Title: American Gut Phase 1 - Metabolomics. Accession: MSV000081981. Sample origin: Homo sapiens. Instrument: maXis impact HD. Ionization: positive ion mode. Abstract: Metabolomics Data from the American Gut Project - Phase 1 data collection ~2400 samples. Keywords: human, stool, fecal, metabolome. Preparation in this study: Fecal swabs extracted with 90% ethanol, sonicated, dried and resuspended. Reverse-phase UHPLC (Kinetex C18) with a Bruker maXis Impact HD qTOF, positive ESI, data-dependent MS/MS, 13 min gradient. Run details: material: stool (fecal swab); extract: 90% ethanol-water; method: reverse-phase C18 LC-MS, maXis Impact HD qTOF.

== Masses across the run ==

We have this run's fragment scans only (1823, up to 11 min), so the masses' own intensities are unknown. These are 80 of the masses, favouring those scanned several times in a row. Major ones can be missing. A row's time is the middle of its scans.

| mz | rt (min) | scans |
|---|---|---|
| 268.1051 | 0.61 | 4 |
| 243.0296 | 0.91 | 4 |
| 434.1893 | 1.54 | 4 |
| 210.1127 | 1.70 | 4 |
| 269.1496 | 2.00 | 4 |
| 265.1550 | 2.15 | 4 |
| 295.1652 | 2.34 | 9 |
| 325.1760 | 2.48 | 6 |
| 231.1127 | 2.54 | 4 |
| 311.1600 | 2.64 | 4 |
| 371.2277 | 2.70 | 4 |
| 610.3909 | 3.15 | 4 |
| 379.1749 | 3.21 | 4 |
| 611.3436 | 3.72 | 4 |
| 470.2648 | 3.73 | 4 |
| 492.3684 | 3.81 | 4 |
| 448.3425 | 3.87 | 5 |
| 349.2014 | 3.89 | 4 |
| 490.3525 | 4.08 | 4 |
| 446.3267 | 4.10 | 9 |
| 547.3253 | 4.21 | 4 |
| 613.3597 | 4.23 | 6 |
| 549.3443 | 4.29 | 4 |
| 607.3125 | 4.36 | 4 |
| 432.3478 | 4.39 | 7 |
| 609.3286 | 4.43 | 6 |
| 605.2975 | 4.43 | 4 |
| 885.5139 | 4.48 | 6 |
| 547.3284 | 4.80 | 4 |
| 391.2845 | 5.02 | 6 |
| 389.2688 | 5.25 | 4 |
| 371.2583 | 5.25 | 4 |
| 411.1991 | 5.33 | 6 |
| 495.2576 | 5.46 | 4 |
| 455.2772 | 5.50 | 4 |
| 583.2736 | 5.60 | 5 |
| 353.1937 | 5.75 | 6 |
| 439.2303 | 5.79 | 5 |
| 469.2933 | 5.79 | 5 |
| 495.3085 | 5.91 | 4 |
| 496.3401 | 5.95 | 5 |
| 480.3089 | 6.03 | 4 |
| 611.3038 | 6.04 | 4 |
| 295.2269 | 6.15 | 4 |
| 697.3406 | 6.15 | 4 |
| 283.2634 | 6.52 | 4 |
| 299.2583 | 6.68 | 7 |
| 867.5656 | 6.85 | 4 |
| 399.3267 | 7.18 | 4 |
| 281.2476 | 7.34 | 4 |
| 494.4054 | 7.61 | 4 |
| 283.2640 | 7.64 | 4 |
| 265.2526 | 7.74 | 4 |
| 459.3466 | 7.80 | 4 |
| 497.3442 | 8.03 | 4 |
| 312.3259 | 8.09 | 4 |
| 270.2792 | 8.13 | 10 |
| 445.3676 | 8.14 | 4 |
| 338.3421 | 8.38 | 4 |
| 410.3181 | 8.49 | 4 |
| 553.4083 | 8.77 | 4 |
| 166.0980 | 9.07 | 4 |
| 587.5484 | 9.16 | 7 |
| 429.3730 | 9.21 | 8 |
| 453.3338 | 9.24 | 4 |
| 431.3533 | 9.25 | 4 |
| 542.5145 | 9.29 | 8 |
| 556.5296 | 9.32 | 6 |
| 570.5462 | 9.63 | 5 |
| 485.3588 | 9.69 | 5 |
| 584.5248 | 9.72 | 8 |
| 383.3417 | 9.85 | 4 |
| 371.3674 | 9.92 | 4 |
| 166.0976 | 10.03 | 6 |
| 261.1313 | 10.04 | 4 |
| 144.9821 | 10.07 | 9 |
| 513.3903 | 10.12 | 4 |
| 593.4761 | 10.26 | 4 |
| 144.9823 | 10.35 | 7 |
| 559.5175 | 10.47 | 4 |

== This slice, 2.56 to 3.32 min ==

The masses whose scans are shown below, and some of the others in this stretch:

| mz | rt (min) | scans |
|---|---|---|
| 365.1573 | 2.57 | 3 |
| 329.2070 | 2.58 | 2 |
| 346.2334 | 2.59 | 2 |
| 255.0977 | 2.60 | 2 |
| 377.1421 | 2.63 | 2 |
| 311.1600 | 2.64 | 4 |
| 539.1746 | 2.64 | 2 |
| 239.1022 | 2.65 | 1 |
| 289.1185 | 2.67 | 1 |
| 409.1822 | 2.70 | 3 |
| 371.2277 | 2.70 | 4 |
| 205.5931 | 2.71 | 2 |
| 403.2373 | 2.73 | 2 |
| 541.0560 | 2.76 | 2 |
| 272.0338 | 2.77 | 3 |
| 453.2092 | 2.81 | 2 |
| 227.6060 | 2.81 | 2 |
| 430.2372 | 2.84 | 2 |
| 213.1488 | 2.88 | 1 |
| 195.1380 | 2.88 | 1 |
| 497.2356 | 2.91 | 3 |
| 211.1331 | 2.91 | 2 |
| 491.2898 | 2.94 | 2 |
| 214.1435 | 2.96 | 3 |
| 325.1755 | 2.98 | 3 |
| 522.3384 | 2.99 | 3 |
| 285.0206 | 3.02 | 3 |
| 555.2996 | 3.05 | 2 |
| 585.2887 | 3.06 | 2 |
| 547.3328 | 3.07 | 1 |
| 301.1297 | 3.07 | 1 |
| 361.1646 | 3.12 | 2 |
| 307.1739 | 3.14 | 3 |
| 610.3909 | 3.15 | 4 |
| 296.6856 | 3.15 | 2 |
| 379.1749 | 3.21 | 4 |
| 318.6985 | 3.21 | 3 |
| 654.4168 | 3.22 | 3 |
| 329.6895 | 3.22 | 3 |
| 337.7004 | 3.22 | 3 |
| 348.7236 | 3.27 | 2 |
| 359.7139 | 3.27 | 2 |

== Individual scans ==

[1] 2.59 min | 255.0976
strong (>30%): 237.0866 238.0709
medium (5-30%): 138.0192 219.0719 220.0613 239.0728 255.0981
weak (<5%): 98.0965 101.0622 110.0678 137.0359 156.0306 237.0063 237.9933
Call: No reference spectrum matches. Formula candidates: C11H15N2O5+, score 0.98. The first would be C11H14N2O5 as [M+H]+. Under C11H15N2O5+: fragments: 238.0709 C11H12NO5+, 237.0866 C11H13N2O4+, 220.0613 C11H10NO4+, 138.0192 C6H4NO3+. Precursor loses NH3 to 238.0709, H2O to 237.0866.

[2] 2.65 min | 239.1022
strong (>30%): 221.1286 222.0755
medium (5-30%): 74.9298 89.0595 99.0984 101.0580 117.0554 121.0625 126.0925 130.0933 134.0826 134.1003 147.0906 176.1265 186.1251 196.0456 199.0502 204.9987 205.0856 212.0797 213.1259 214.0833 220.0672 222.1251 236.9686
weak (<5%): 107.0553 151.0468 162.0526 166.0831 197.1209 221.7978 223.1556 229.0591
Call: Best ion formula, uncertain: C11H15N2O4+. Confidence 0.58.
Assigned peaks:
  m/z 222.0755 C11H12NO4+ loss of NH3
  m/z 117.0554 C5H9O3+ loss of C6H6N2O
  m/z 89.0595 C4H9O2+ loss of C7H6N2O2

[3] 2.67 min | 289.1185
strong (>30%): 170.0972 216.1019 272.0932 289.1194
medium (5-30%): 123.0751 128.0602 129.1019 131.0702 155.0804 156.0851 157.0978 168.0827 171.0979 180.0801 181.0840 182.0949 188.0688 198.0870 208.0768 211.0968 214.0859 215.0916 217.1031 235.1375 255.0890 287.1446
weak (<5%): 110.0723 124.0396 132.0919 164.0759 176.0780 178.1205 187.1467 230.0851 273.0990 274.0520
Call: C15H17N2O4+; most likely C15H16N2O4 as [M+H]+. No structure assigned. Confidence 0.82.
Candidates for C15H16N2O4 [M+H]+, with the chance of each:
  O=C(O)CCC1NC(C(=O)O)Cc2c1[nH]c1ccccc21: 0.21
  none of these: 0.79
Assigned peaks:
  m/z 289.1194 C15H17N2O4+ (precursor)
  m/z 216.1019 C13H14NO2+ loss of C2H3NO2
  m/z 214.0859 C13H12NO2+ loss of C2H5NO2
  m/z 211.0968 C11H15O4+ loss of C4H2N2
  m/z 208.0768 C14H10NO+
  m/z 180.0801 C13H10N+ loss of C2H7NO4
  m/z 170.0972 C12H12N+ loss of C3H5NO4
  m/z 157.0978 C7H13N2O2+ loss of C8H4O2
  m/z 131.0702 C6H11O3+ loss of C9H6N2O
  m/z 124.0396 C6H6NO2+ loss of C9H11NO2

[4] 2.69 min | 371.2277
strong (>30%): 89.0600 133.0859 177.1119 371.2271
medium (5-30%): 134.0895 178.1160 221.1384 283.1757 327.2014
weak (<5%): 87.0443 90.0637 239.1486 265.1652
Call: Ion formula C16H35O9+; adduct and structure open. Confidence 0.99. Class: Organooxygen compounds.
Assigned peaks:
  m/z 371.2271 C16H35O9+ (precursor)
  m/z 327.2014 C14H31O8+ loss of C2H4O
  m/z 283.1757 C12H27O7+ loss of C4H8O2
  m/z 221.1384 C10H21O5+ loss of C6H14O4
  m/z 177.1119 C8H17O4+ loss of C8H18O5
  m/z 133.0859 C6H13O3+
  m/z 89.0600 C4H9O2+

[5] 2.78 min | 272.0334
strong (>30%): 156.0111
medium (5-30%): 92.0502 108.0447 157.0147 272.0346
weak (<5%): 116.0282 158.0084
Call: Ion C9H10N3O5S+; neutral C9H9N3O5S, RDBE 7; structure open.
Assigned peaks:
  m/z 272.0346 C9H10N3O5S+ (precursor)
  m/z 156.0111 C6H6NO2S+ loss of C3H4N2O3
  m/z 108.0447 C6H6NO+ loss of C3H4N2O4S
  m/z 92.0502 C6H6N+ loss of C3H4N2O5S

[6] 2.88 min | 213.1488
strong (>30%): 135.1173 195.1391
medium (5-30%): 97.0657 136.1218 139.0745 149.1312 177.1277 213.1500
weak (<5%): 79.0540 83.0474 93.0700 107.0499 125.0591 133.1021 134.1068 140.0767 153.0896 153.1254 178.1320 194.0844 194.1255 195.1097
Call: C12H21O3+; most likely C12H20O3 as [M+H]+. No structure assigned. Confidence 0.94.
Candidates for C12H20O3 [M+H]+, with the chance of each:
  cucurbic acid, CCC=CCC1C(O)CCC1CC(=O)O: 0.49
  CCC=CCC1CCC(O)C1CC(=O)O: 0.04
  CCCCCC12OC(=O)CC1CCC2O: 0.03
  none of these: 0.44
Assigned peaks:
  m/z 213.1500 C12H21O3+ (precursor)
  m/z 195.1391 C12H19O2+ loss of H2O
  m/z 177.1277 C12H17O+ loss of 2 H2O
  m/z 139.0745 C8H11O2+ loss of C4H10O
  m/z 135.1173 C10H15+ loss of C2H6O3
  m/z 133.1021 C10H13+
  m/z 97.0657 C6H9O+ loss of C6H12O2
  m/z 93.0700 C7H9+ loss of C5H12O3

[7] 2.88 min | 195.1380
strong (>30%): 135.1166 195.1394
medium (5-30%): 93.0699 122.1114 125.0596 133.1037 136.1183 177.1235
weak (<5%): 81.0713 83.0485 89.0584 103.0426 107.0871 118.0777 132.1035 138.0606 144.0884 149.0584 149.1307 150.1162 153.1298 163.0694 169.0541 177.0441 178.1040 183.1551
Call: Elutes with scan 6, and the two masses fit one molecule, C12H20O3, as [M+H]+ there and [M+H-H2O]+ here. That would make the ion C12H19O2+.
Assigned peaks:
  m/z 195.1394 C12H19O2+ (precursor)
  m/z 135.1166 C10H15+ loss of C2H4O2
  m/z 125.0596 C7H9O2+ loss of C5H10
  m/z 93.0699 C7H9+ loss of C5H10O2
  m/z 83.0485 C5H7O+ loss of C7H12O

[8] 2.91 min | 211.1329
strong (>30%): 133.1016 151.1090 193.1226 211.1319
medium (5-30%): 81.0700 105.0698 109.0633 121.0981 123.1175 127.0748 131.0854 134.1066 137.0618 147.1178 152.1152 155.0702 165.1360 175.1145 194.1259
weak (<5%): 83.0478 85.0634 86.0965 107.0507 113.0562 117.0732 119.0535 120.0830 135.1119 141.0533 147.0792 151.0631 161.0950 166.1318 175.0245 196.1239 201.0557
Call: C12H19O3+; most likely C12H18O3 as [M+H]+. No structure assigned. A better scan would help confirm this. Confidence 0.91.
Candidates for C12H18O3 [M+H]+, with the chance of each:
  Jasmonic acid, CCC=CCC1C(=O)CCC1CC(=O)O: 0.29
  Botryosphaerinone, CCC=CCC1CC(=O)CC1CC(=O)O: 0.03
  none of these: 0.68
Assigned peaks:
  m/z 211.1319 C12H19O3+ (precursor)
  m/z 193.1226 C12H17O2+ loss of H2O
  m/z 155.0702 C8H11O3+ loss of C4H8
  m/z 147.1178 C11H15+ loss of CH2O2 + H2O
  m/z 133.1016 C10H13+ loss of C2H6O3
  m/z 131.0854 C10H11+
  m/z 127.0748 C7H11O2+ loss of C5H8O
  m/z 123.1175 C9H15+ loss of C3H4O3
  m/z 105.0698 C8H9+ loss of C4H10O3
  m/z 81.0700 C6H9+ loss of C6H10O3

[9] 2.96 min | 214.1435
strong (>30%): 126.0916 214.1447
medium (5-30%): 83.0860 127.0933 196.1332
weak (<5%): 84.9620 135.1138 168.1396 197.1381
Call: Ion formula C11H20NO3+; adduct and structure open. Confidence 1.00.
Assigned peaks:
  m/z 214.1447 C11H20NO3+ (precursor)
  m/z 196.1332 C11H18NO2+ loss of H2O
  m/z 126.0916 C7H12NO+ loss of C4H8O2
  m/z 83.0860 C6H11+ loss of C5H9NO3

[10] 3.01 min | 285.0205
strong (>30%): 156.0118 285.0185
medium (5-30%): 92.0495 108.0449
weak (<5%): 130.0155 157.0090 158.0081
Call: Likely Sulfachloropyridazine, Nc1ccc(S(=O)(=O)Nc2ccc(Cl)nn2)cc1 (C10H9ClN4O2S, [M+H]+). Confidence 0.89. Class: Benzene and substituted derivatives.
Candidates for C10H9ClN4O2S [M+H]+, with the chance of each:
  Sulfachloropyridazine, Nc1ccc(S(=O)(=O)Nc2ccc(Cl)nn2)cc1: 0.89
  Sulfaclozine, Nc1ccc(S(=O)(=O)Nc2cncc(Cl)n2)cc1: 0.04
  none of these: 0.07
Assigned peaks:
  m/z 285.0185 C10H10ClN4O2S+ (precursor)
  m/z 156.0118 C6H6NO2S+ (*S(=O)(=O)c1ccc(N)cc1)
  m/z 108.0449 C6H6NO+ loss of C4H4ClN3OS
  m/z 92.0495 C6H6N+ (*c1ccc(N)cc1)

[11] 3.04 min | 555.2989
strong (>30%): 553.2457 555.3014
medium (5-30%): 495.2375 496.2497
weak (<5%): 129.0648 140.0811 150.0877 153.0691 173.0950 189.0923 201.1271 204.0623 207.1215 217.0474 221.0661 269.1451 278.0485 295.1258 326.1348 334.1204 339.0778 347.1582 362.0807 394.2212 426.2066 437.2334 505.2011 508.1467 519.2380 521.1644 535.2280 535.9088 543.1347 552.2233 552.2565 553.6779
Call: Best ion formula, uncertain: C23H48NaO13+. This ion alone may not settle the call.

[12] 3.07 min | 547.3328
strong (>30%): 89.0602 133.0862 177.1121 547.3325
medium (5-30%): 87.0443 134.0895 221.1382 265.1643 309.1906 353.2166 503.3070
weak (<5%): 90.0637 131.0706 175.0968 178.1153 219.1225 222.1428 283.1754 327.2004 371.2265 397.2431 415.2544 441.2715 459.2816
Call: Ion formula C24H51O13+; adduct and structure open. Confidence 0.99. Class: Organooxygen compounds.
Assigned peaks:
  m/z 547.3325 C24H51O13+ (precursor)
  m/z 503.3070 C22H47O12+ loss of C2H4O
  m/z 459.2816 C20H43O11+ loss of C4H8O2
  m/z 397.2431 C18H37O9+ loss of C6H14O4
  m/z 353.2166 C16H33O8+ loss of C8H18O5
  m/z 327.2004 C14H31O8+
  m/z 309.1906 C14H29O7+
  m/z 283.1754 C12H27O7+
  m/z 265.1643 C12H25O6+
  m/z 221.1382 C10H21O5+
  m/z 177.1121 C8H17O4+
  m/z 175.0968 C8H15O4+
  m/z 133.0862 C6H13O3+
  m/z 131.0706 C6H11O3+
  m/z 89.0602 C4H9O2+
  m/z 87.0443 C4H7O2+

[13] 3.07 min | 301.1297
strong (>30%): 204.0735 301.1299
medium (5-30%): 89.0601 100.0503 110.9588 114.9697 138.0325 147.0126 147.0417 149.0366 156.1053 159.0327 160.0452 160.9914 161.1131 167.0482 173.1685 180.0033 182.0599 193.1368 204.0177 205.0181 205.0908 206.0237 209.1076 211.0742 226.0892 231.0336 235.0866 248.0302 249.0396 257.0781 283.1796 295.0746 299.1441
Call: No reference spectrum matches. No formula scored well. Small ions: 100.0503 C3H6N3O+, 89.0601 C4H9O2+. Commonly read as 89.0601 (polyethylene glycol unit), though other structures fit.

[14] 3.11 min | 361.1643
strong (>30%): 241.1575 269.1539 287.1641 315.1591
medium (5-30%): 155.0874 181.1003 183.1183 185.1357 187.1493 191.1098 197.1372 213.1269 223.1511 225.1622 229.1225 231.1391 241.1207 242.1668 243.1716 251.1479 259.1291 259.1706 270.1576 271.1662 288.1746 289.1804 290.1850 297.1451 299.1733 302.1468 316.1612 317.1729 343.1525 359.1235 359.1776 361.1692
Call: C20H25O6+; most likely C20H24O6 as [M+H]+. No structure assigned. Confidence 0.78. Class: Prenol lipids.
Assigned peaks:
  m/z 361.1692 C20H25O6+ (precursor)
  m/z 315.1591 C19H23O4+ loss of CH2O2
  m/z 289.1804 C18H25O3+ loss of C2O3
  m/z 287.1641 C18H23O3+ loss of C2H2O3
  m/z 269.1539 C18H21O2+ loss of C2H4O4
  m/z 231.1391 C15H19O2+ loss of C5H6O4
  m/z 229.1225 C15H17O2+ loss of C5H8O4
  m/z 213.1269 C15H17O+ loss of C5H8O5
  m/z 187.1493 C14H19+ loss of C6H6O6

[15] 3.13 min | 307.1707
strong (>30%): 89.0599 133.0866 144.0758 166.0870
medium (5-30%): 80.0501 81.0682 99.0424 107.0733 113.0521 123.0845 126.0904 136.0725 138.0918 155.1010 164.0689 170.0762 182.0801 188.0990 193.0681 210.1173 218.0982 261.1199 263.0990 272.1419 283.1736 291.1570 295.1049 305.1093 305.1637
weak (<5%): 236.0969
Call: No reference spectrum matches. No formula scored well. Small ions: 133.0866 C6H13O3+, 89.0599 C4H9O2+, 80.0501 C5H6N+. Commonly read as 133.0866 (polyethylene glycol unit), 89.0599 (polyethylene glycol unit), though other structures fit.

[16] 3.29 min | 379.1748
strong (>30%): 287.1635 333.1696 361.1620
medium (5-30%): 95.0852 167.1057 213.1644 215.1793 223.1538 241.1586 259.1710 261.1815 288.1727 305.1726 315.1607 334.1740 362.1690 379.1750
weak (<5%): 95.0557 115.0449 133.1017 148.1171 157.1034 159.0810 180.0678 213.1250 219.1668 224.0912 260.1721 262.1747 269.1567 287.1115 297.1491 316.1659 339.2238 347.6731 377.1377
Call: Ion formula C20H27O7+; adduct and structure open. A better scan would help confirm this.

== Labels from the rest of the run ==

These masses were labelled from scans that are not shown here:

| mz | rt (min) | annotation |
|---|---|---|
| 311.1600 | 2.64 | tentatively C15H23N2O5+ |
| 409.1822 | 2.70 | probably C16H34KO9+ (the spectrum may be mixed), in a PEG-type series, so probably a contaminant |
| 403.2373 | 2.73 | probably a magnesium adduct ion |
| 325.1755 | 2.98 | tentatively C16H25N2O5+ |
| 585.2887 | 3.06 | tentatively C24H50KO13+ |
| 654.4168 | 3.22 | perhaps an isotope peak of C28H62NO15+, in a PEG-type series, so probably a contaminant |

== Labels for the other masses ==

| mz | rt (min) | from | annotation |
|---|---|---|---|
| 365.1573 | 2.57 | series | likely a PEG-type polymer or detergent, in a series 44.026 Da apart in neutral mass |
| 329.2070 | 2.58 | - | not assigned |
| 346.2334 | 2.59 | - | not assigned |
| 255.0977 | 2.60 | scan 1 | not assigned |
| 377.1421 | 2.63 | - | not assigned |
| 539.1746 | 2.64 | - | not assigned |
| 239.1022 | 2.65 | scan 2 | tentatively C11H15N2O4+ |
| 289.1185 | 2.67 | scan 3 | probably C15H16N2O4 [M+H]+ |
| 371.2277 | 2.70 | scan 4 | C16H35O9+ |
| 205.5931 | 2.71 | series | likely a PEG-type polymer or detergent, in a series 44.026 Da apart in neutral mass |
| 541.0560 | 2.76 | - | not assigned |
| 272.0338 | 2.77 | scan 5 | C9H10N3O5S+ |
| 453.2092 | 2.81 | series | likely a PEG-type polymer or detergent, in a series 44.026 Da apart in neutral mass |
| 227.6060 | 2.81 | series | likely a PEG-type polymer or detergent, in a series 44.026 Da apart in neutral mass |
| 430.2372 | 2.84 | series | likely a PEG-type polymer or detergent, in a series 44.026 Da apart in neutral mass |
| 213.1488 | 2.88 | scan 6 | probably C12H20O3 [M+H]+ |
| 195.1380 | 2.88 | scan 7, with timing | probably [M+H-H2O]+ of the molecule that gives 213.1488 (C12H20O3) |
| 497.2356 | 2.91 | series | likely a PEG-type polymer or detergent, in a series 44.026 Da apart in neutral mass |
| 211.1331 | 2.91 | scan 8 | probably C12H18O3 [M+H]+ |
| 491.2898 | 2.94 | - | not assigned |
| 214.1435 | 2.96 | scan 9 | C11H20NO3+ |
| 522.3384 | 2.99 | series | likely a PEG-type polymer or detergent, in a series 44.026 Da apart in neutral mass |
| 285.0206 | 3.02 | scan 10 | likely Sulfachloropyridazine, C10H9ClN4O2S [M+H]+, often an added standard |
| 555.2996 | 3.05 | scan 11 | tentatively C23H48NaO13+ |
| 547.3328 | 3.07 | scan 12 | C24H51O13+ |
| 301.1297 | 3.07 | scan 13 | not assigned |
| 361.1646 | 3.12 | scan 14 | probably C20H24O6 [M+H]+ |
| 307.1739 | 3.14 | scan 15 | not assigned |
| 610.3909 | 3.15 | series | likely a PEG-type polymer or detergent, in a series 44.026 Da apart in neutral mass |
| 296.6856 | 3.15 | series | likely a PEG-type polymer or detergent, in a series 44.026 Da apart in neutral mass |
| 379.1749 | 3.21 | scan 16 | probably C20H27O7+ |
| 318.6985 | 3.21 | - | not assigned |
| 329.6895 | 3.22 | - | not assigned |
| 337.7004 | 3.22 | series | likely a PEG-type polymer or detergent, in a series 44.026 Da apart in neutral mass |
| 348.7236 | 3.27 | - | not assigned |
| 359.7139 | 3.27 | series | likely a PEG-type polymer or detergent, in a series 44.026 Da apart in neutral mass |

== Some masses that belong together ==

- At 2.88 min, 2 masses probably come from one molecule, C12H20O3: 213.1488 [M+H]+ and 195.1380 [M+H-H2O]+.